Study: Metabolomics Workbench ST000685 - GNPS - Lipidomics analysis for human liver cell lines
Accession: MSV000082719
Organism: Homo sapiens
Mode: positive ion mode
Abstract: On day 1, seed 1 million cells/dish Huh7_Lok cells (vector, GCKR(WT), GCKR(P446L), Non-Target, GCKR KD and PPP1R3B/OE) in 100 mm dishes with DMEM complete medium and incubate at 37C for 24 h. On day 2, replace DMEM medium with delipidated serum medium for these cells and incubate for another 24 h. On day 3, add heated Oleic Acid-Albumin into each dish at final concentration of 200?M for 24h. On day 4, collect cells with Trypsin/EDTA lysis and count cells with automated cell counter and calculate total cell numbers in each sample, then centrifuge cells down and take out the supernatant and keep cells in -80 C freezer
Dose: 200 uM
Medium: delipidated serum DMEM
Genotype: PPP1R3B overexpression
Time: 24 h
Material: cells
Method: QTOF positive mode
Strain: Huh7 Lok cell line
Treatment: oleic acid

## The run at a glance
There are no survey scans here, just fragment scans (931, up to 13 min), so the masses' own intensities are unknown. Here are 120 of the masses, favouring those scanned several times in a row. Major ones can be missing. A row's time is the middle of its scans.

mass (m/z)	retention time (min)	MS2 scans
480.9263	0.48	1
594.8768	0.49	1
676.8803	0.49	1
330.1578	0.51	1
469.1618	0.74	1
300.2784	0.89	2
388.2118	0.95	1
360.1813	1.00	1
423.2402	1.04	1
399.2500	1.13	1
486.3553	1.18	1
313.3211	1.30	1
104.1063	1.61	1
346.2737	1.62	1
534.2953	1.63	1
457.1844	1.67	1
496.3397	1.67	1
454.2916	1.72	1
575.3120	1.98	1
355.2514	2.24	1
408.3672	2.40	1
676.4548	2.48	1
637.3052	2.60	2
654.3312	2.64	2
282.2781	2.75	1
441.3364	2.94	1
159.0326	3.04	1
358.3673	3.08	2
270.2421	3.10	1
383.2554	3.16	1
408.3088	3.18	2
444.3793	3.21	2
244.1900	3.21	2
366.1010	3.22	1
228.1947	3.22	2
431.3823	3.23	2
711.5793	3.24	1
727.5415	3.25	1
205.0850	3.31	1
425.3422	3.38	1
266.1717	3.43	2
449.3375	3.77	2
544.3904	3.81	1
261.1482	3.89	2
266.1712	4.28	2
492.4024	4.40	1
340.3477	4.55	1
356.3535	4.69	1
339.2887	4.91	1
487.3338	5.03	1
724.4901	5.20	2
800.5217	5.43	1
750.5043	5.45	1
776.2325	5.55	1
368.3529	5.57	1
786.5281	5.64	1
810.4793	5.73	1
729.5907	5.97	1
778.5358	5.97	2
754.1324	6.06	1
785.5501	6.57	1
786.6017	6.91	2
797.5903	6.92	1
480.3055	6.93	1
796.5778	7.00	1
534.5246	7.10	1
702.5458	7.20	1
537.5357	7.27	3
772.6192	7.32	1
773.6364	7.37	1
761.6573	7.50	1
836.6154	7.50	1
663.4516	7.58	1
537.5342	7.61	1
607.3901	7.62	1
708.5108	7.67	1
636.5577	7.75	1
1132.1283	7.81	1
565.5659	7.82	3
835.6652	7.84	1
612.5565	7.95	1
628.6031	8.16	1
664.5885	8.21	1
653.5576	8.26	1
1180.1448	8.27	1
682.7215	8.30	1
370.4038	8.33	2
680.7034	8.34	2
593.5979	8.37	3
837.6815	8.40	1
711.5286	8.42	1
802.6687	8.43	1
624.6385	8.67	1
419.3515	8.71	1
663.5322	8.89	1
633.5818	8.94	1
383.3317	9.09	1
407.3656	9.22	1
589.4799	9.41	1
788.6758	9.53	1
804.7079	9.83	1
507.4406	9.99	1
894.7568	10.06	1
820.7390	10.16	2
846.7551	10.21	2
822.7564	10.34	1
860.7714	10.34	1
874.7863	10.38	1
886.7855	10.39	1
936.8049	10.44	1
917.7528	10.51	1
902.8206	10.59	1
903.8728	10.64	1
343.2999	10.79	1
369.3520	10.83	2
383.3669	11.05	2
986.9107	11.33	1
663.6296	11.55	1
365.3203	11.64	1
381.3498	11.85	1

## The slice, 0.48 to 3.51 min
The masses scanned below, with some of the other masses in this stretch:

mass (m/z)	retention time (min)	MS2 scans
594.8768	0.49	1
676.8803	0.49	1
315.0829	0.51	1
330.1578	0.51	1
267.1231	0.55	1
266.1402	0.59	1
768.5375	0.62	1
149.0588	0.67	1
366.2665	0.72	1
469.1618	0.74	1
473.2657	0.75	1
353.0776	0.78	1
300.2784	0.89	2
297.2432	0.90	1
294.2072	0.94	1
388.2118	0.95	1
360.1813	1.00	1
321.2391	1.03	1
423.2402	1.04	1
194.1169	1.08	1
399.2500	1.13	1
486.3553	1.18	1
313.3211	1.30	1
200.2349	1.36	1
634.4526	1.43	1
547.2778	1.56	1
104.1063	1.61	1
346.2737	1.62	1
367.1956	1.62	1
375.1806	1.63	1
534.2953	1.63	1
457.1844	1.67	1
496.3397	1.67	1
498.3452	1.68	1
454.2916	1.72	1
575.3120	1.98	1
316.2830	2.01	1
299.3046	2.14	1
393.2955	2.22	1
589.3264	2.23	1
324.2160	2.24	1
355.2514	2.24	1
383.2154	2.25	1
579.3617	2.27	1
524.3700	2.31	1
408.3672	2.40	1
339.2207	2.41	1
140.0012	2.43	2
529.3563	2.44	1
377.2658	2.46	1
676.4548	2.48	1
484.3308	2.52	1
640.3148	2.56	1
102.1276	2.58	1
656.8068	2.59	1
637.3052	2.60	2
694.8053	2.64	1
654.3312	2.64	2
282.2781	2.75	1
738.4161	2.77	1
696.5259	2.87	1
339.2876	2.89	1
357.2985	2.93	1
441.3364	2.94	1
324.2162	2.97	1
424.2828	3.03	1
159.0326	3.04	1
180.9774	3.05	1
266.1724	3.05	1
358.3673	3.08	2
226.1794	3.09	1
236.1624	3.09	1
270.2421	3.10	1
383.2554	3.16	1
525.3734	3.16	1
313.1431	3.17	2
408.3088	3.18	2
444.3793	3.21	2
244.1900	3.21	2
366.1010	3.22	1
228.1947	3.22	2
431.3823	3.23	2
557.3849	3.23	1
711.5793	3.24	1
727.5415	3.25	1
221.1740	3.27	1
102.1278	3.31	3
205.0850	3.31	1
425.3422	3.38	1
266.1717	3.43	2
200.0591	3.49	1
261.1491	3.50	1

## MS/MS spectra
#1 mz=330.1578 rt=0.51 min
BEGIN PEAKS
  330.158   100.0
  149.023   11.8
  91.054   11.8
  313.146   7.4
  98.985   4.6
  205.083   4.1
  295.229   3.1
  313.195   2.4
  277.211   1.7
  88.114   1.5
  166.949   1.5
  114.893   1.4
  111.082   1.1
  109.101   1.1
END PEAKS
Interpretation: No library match. No confident formula. By mass alone: 109.101 C8H13+, 91.054 C7H7+. Possible markers: 91.054 (benzyl or tropylium).

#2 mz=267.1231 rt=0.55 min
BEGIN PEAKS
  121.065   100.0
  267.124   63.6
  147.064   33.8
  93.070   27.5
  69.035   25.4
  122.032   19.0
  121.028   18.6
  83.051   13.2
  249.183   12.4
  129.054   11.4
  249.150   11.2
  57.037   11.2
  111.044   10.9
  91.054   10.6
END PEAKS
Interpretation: Best ion formula, uncertain: C14H19O5+. This spectrum alone may not be enough to confirm it.
Peak formulas, by exact mass:
  267.124 C14H19O5+ (precursor)
  147.064 C6H11O4+
  129.054 C6H9O3+
  121.065 C8H9O+
  121.028 C7H5O2+
  111.044 C6H7O2+
  93.070 C7H9+
  91.054 C7H7+

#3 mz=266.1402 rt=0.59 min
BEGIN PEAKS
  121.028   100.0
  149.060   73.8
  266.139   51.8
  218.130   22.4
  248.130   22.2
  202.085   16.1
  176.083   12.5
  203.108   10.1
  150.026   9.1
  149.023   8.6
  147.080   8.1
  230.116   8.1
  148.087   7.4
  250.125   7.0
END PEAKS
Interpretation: Ion formula C14H20NO4+; adduct and structure open.
Peak formulas, by exact mass:
  266.139 C14H20NO4+ (precursor)
  230.116 C14H16NO2+ loss of 2 H2O
  202.085 C12H12NO2+
  176.083 C11H12O2+•
  149.060 C9H9O2+
  149.023 C8H5O3+
  147.080 C10H11O+
  121.028 C7H5O2+

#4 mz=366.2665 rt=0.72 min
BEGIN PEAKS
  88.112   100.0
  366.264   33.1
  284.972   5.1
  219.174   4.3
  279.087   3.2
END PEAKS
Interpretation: Best ion formula, uncertain: C21H36NO4+.
Peak formulas, by exact mass:
  366.264 C21H36NO4+ (precursor)
  219.174 C15H23O+
  88.112 C5H14N+

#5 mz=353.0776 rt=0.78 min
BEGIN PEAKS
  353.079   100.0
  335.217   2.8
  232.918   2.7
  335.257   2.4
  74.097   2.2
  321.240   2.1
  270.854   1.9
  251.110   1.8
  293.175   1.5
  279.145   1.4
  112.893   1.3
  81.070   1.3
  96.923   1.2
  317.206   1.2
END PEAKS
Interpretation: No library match. No confident formula. By mass alone: 81.070 C6H9+, 74.097 C4H12N+.

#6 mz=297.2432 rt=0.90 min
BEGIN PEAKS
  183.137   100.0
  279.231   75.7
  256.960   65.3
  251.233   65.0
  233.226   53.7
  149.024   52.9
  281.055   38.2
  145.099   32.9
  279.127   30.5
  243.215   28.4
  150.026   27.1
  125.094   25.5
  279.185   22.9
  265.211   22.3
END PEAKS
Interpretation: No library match. No confident formula. Mass differences fit H2O to 279.231, CH2O2 + H2O to 233.226.

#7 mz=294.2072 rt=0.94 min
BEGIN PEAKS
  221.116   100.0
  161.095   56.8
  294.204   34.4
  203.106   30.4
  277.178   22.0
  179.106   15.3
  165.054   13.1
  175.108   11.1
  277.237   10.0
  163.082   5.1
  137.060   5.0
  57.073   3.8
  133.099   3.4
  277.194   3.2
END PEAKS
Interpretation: Ion formula C17H28NO3+; adduct and structure open.
Peak formulas, by exact mass:
  294.204 C17H28NO3+ (precursor)
  277.178 C17H25O3+ loss of NH3
  221.116 C13H17O3+ loss of C4H11N
  179.106 C11H15O2+
  165.054 C9H9O3+
  161.095 C11H13O+
  137.060 C8H9O2+

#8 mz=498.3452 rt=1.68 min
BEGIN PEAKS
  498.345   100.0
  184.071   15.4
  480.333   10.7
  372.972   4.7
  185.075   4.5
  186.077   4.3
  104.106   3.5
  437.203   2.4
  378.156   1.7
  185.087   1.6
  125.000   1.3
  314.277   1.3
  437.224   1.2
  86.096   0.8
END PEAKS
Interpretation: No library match. No confident formula. Mass differences fit H2O to 480.333. By mass alone: 104.106 C5H14NO+, 86.096 C5H12N+. Possible markers: 104.106 (choline).

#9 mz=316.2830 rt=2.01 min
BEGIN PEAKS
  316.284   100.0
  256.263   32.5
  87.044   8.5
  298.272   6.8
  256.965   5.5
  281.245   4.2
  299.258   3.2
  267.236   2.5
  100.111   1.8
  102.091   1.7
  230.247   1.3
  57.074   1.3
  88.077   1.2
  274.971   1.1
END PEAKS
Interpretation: Ion formula C18H38NO3+; adduct and structure open.
Peak formulas, by exact mass:
  316.284 C18H38NO3+ (precursor)
  299.258 C18H35O3+ loss of NH3
  298.272 C18H36NO2+ loss of H2O
  281.245 C18H33O2+ loss of H2O + NH3
  256.263 C16H34NO+ loss of C2H4O2
  230.247 C14H32NO+ loss of C4H6O2
  102.091 C5H12NO+
  87.044 C4H7O2+
Ranked candidates for C18H37NO3 [M+H]+:
  2-[dodecyl(2-hydroxyethyl)amino]ethyl acetate, CCCCCCCCCCCCN(CCO)CCOC(C)=O: 0.26
  other: 0.74

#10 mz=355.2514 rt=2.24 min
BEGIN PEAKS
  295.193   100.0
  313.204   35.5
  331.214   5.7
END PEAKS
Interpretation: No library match. Candidate ion formulas, none certain: C19H36N2O2P+, score 0.38. Mass differences fit C3H6 to 313.204.

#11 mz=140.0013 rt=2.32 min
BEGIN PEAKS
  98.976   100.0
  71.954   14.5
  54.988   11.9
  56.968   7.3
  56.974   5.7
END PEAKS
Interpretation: Reads as inorganic or metal-containing ion.

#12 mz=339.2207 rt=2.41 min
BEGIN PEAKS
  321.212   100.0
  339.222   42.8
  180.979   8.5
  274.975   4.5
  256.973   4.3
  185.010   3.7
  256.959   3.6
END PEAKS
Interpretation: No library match. Candidate ion formulas, none certain: C14H32FN4O2S+, score 0.96. The first would be C14H31FN4O2S as [M+H]+.

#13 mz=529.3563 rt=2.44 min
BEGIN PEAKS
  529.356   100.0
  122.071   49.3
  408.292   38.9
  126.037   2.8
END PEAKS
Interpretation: Ion C30H49N4O2S+, likely [M]+ of C30H49N4O2S; structure open. Likely class: Diazines.
Peak formulas, by exact mass:
  529.356 C30H49N4O2S+ (precursor)
  408.292 C24H42NO2S+
  126.037 C6H8NS+
  122.071 C6H8N3+
Ranked candidates for C30H49N4O2S [M]+:
  CCCCCCCCC=CCCCCCCCC(=O)OCCc1sc[n+](Cc2cnc(C)nc2N)c1C (in silico): 0.14
  other: 0.86

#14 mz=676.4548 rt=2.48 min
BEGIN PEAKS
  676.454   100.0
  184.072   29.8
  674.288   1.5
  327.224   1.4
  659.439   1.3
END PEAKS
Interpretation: Best ion formula, uncertain: C35H67NO9P+. Likely class: Glycerophospholipids.
Peak formulas, by exact mass:
  676.454 C35H67NO9P+ (precursor)
  184.072 C5H15NO4P+

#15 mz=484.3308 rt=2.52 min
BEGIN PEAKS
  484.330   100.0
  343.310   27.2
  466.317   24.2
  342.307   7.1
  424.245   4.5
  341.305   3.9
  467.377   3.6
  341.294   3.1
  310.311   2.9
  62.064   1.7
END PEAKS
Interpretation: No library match. No confident formula. Mass differences fit H2O to 466.317, C2H8NO4P to 343.310.

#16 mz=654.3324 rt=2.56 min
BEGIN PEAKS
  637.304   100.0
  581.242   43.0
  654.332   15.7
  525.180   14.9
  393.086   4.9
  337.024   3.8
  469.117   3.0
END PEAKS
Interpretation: Tentatively CC(C)(C)c1ccc(OP2(=O)OCC3(CO2)COP(=O)(Oc2ccc(C(C)(C)C)cc2C(C)(C)C)OC3)c(C(C)(C)C)c1 (C33H50O8P2, [M+NH4]+).
Peak formulas, by exact mass:
  654.332 C33H54NO8P2+ (precursor)
  637.304 C33H51O8P2+ loss of NH3
  581.242 C29H43O8P2+ loss of C4H11N
  525.180 C25H35O8P2+
  393.086 C15H23O8P2+
Ranked candidates for C33H50O8P2 [M+NH4]+:
  CC(C)(C)c1ccc(OP2(=O)OCC3(CO2)COP(=O)(Oc2ccc(C(C)(C)C)cc2C(C)(C)C)OC3)c(C(C)(C)C)c1: 0.63
  other: 0.37

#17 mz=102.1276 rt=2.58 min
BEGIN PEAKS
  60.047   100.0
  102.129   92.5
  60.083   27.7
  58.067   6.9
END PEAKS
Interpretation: Best ion formula, uncertain: C6H16N+. Some main peaks are unassigned, so the spectrum may be mixed.

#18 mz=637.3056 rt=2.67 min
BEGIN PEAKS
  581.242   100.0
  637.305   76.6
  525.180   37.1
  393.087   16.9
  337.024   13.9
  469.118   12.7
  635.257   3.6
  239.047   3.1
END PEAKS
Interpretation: Elutes with scan 16, and together they fit one molecule, C33H50O8P2, as [M+NH4]+ there and [M+H]+ here. So this ion is probably C33H51O8P2+.
Peak formulas, by exact mass:
  637.305 C33H51O8P2+ (precursor)
  581.242 C29H43O8P2+ loss of C4H8
  525.180 C25H35O8P2+
  469.118 C21H27O8P2+
  393.087 C15H23O8P2+

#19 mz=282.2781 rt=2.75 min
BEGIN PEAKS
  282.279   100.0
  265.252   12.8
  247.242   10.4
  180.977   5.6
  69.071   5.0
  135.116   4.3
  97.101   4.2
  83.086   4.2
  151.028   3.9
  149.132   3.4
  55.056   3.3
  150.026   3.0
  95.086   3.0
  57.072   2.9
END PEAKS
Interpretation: Ion C18H36NO+, likely [M+H]+ of C18H35NO; structure open. Likely class: Fatty Acyls.
Peak formulas, by exact mass:
  282.279 C18H36NO+ (precursor)
  265.252 C18H33O+ loss of NH3
  247.242 C18H31+ loss of H2O + NH3
  149.132 C11H17+
  135.116 C10H15+
  97.101 C7H13+
  95.086 C7H11+
  83.086 C6H11+
  69.071 C5H9+

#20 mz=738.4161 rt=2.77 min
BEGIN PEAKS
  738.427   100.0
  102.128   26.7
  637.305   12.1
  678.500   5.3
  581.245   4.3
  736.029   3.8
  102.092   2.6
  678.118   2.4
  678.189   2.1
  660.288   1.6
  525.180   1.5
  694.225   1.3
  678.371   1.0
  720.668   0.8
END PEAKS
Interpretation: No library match. No confident formula. By mass alone: 102.128 C6H16N+, 102.092 C5H12NO+.

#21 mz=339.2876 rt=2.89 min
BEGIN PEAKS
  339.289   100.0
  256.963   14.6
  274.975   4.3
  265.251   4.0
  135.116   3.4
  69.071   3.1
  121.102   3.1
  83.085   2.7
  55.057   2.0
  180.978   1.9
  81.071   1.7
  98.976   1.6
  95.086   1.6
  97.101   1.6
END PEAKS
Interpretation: Ion formula C21H39O3+; adduct and structure open.

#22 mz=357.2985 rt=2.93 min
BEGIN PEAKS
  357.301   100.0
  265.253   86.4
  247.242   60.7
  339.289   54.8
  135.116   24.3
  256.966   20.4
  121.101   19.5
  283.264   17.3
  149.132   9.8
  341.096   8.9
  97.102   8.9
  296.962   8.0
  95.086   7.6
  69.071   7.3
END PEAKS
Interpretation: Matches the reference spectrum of MG 18:1: C21H40O4, ion [M+H]+. The chain is known only by its carbons and double bonds. Belongs to monoacylglycerol.
Peak formulas, by exact mass:
  357.301 C21H41O4+ (precursor)
  339.289 C21H39O3+ loss of H2O
  283.264 C18H35O2+ loss of C3H6O2
  265.253 C18H33O+ loss of C3H8O3
  247.242 C18H31+
  149.132 C11H17+
  135.116 C10H15+
  121.101 C9H13+
  97.102 C7H13+
  95.086 C7H11+

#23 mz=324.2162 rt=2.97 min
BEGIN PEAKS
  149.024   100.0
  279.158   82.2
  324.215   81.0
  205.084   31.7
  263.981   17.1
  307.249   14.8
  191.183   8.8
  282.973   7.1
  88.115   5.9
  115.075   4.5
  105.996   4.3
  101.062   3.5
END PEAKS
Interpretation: Best ion formula, uncertain: C18H30NO4+. This spectrum alone may not be enough to confirm it.
Peak formulas, by exact mass:
  324.215 C18H30NO4+ (precursor)
  279.158 C16H23O4+ loss of C2H7N
  149.024 C8H5O3+
  115.075 C6H11O2+

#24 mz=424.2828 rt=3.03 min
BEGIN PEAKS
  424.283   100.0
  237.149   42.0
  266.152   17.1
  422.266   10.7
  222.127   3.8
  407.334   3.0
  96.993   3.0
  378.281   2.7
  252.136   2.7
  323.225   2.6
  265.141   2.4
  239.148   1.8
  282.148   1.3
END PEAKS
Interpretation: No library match. Candidate ion formulas, none certain: C22H38N3O5+, score 0.10.

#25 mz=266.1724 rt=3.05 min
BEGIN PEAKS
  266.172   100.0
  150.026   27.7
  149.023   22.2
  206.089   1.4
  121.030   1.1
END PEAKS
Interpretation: Ion formula C13H25NNaO3+; adduct and structure open. Another ion of the same compound would help confirm this.

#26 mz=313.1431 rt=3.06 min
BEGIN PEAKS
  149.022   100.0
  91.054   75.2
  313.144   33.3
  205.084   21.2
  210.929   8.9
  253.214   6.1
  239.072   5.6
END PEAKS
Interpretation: Likely Benzyl butyl phthalate, CCCCOC(=O)c1ccccc1C(=O)OCc1ccccc1 or a close isomer (C19H20O4, [M+H]+). Likely class: Benzene and substituted derivatives. This scan alone may not settle the call.
Peak formulas, by exact mass:
  313.144 C19H21O4+ (precursor)
  149.022 C8H5O3+
  91.054 C7H7+

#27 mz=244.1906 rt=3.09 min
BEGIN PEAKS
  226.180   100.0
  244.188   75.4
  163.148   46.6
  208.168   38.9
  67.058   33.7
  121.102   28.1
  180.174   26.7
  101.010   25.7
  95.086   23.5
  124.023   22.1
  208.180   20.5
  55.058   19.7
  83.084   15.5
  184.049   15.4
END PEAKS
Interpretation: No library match. Candidate ion formulas, none certain: C13H26NO3+, score 0.93. The first would be C13H25NO3 as [M+H]+. If C13H26NO3+: fragment formulas: 226.180 C13H24NO2+, 208.168 C13H22NO+, 180.174 C12H22N+, 163.148 C12H19+, 121.102 C9H13+, 95.086 C7H11+. Mass differences fit H2O to 226.180, 2 H2O to 208.168, CH2O2 + H2O to 180.174.

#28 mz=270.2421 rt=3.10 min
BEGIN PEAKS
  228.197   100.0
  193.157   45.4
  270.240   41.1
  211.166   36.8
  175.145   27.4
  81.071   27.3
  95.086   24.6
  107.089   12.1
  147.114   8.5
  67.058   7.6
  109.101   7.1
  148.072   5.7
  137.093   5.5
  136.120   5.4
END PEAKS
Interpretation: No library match. No confident formula. By mass alone: 109.101 C8H13+, 95.086 C7H11+.

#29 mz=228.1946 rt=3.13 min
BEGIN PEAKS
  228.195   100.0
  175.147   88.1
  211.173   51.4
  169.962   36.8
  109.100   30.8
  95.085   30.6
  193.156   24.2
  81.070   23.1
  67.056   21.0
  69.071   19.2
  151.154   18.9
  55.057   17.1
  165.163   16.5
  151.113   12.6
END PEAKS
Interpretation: Ion formula C13H26NO2+; adduct and structure open. This scan alone may not settle the call.

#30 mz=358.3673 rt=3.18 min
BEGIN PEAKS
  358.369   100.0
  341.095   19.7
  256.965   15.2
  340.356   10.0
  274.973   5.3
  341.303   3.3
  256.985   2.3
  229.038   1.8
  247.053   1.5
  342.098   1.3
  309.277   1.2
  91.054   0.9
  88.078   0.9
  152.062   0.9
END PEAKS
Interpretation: Best ion formula, uncertain: C22H48NO2+.

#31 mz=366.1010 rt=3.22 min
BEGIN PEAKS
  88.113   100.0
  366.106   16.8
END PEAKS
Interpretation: Best ion formula, uncertain: C20H17ClN3O2+.

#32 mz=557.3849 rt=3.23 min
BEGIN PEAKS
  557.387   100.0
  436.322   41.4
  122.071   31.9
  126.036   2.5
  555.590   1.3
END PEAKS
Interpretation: Ion C32H53N4O2S+, likely [M]+ of C32H53N4O2S; structure open. Likely class: Diazines.
Peak formulas, by exact mass:
  557.387 C32H53N4O2S+ (precursor)
  122.071 C6H8N3+
Ranked candidates for C32H53N4O2S [M]+:
  CCCCCCCCC=CCCCCCCCCCC(=O)OCCc1sc[n+](Cc2cnc(C)nc2N)c1C (in silico): 0.12
  CCCCCCCCC=CCCCCCCCCCC(=O)Nc1nc(C)ncc1C[n+]1csc(CCO)c1C (in silico): 0.08
  other: 0.80

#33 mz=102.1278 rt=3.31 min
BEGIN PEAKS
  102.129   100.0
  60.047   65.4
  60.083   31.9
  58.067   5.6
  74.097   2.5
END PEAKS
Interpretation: Best ion formula, uncertain: C6H16N+.

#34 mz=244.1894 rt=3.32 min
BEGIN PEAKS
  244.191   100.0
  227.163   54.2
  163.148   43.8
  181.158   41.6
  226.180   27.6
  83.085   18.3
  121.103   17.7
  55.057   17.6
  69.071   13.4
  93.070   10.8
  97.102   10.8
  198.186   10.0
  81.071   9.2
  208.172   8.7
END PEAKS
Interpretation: Ion formula C13H26NO3+; adduct and structure open. Likely class: Fatty Acyls.
Peak formulas, by exact mass:
  244.191 C13H26NO3+ (precursor)
  227.163 C13H23O3+ loss of NH3
  226.180 C13H24NO2+ loss of H2O
  198.186 C12H24NO+ loss of CH2O2
  181.158 C12H21O+ loss of CH5NO2
  163.148 C12H19+
  97.102 C7H13+
  93.070 C7H9+
  83.085 C6H11+
  69.071 C5H9+

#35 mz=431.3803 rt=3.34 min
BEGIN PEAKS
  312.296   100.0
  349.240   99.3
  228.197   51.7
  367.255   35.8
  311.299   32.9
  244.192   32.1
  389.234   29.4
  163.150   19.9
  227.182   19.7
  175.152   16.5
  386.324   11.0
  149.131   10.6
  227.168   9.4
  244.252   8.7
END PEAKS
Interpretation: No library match. No confident formula.

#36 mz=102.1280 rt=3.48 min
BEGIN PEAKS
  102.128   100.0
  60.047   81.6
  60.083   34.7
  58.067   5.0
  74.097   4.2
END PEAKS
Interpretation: Best ion formula, uncertain: C6H16N+.

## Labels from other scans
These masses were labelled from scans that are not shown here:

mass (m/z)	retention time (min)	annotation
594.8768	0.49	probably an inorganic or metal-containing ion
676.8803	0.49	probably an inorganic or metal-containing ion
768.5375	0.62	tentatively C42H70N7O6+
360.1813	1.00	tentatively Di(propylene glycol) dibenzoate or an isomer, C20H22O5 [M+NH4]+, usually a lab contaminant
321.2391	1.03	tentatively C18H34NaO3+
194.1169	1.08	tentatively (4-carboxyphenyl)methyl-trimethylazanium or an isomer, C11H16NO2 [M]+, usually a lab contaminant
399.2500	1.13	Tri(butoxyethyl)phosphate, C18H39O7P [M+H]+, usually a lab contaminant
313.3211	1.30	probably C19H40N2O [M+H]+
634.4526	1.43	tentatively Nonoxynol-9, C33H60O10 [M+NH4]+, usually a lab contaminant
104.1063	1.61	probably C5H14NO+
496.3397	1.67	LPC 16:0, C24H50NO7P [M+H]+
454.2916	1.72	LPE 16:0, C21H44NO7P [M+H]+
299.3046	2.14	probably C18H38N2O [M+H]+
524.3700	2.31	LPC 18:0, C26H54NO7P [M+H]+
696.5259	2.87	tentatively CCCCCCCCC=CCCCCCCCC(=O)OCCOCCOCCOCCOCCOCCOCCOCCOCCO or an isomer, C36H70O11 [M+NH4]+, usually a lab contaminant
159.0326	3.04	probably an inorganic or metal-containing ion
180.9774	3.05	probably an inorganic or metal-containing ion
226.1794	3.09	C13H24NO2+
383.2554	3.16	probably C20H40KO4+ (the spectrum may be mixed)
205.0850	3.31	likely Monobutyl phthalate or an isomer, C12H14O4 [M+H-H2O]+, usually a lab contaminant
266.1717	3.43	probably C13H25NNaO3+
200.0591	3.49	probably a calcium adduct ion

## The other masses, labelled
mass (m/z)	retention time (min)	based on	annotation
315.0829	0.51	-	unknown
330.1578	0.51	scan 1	unknown
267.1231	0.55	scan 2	tentatively C14H19O5+
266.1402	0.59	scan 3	C14H20NO4+
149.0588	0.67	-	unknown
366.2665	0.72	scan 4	tentatively C21H36NO4+
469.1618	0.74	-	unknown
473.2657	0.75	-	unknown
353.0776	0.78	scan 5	unknown
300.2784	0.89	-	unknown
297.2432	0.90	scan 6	unknown
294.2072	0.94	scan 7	C17H28NO3+
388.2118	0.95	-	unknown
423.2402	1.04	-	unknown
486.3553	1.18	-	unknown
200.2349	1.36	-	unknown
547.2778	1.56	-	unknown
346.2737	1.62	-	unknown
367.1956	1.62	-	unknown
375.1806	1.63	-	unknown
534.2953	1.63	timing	probably [M+K]+ of the molecule that gives 496.3397 (LPC 16:0)
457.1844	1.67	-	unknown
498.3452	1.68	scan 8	unknown
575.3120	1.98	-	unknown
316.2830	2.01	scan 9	C18H38NO3+
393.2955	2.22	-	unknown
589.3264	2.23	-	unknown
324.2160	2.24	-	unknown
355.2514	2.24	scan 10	unknown
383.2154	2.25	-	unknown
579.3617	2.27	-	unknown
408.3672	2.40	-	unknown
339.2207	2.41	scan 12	unknown
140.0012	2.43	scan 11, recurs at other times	probably an inorganic or metal-containing ion (perhaps background, or a peak's tail)
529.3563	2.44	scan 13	probably C30H49N4O2S [M]+
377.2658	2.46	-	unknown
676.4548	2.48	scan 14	tentatively C35H67NO9P+
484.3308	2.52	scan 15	unknown
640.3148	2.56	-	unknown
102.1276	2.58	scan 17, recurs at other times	tentatively C6H16N+ (the spectrum may be mixed) (perhaps background, or a peak's tail)
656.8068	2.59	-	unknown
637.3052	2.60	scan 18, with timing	probably [M+H]+ of the molecule that gives 654.3312 (C33H50O8P2), usually a lab contaminant
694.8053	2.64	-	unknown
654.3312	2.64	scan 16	tentatively CC(C)(C)c1ccc(OP2(=O)OCC3(CO2)COP(=O)(Oc2ccc(C(C)(C)C)cc2C(C)(C)C)OC3)c(C(C)(C)C)c1, C33H50O8P2 [M+NH4]+, usually a lab contaminant
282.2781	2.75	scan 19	probably C18H35NO [M+H]+
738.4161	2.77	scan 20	unknown
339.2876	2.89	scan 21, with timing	probably [M+H-H2O]+ of the molecule that gives 357.2985 (putatively MG 18:1)
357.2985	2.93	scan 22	putatively MG 18:1, C21H40O4 [M+H]+
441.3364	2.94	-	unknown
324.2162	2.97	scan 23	tentatively C18H30NO4+
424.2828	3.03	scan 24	unknown
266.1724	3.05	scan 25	probably C13H25NNaO3+
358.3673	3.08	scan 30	tentatively C22H48NO2+
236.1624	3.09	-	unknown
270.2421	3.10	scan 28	unknown
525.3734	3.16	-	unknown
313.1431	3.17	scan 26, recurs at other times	likely Benzyl butyl phthalate or an isomer, C19H20O4 [M+H]+, usually a lab contaminant (perhaps background, or a peak's tail)
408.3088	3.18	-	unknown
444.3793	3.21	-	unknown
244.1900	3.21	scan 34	C13H26NO3+
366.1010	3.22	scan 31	tentatively C20H17ClN3O2+
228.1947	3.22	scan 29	probably C13H26NO2+
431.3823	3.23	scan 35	unknown
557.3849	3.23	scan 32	probably C32H53N4O2S [M]+
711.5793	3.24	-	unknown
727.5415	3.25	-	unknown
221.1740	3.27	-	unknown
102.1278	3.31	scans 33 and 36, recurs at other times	tentatively C6H16N+ (perhaps background, or a peak's tail)
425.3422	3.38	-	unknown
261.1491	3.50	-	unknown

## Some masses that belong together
- At 1.67 min, 2 masses probably come from one molecule, LPC 16:0 (C24H50NO7P): 496.3397 [M+H]+ and 534.2953 [M+K]+.
- At 2.64 min, 2 masses probably come from one molecule, tentatively CC(C)(C)c1ccc(OP2(=O)OCC3(CO2)COP(=O)(Oc2ccc(C(C)(C)C)cc2C(C)(C)C)OC3)c(C(C)(C)C)c1 (C33H50O8P2), usually a lab contaminant: 654.3312 [M+NH4]+ and 637.3052 [M+H]+.
- At 2.93 min, 2 masses probably come from one molecule, putatively MG 18:1 (C21H40O4): 357.2985 [M+H]+ and 339.2876 [M+H-H2O]+.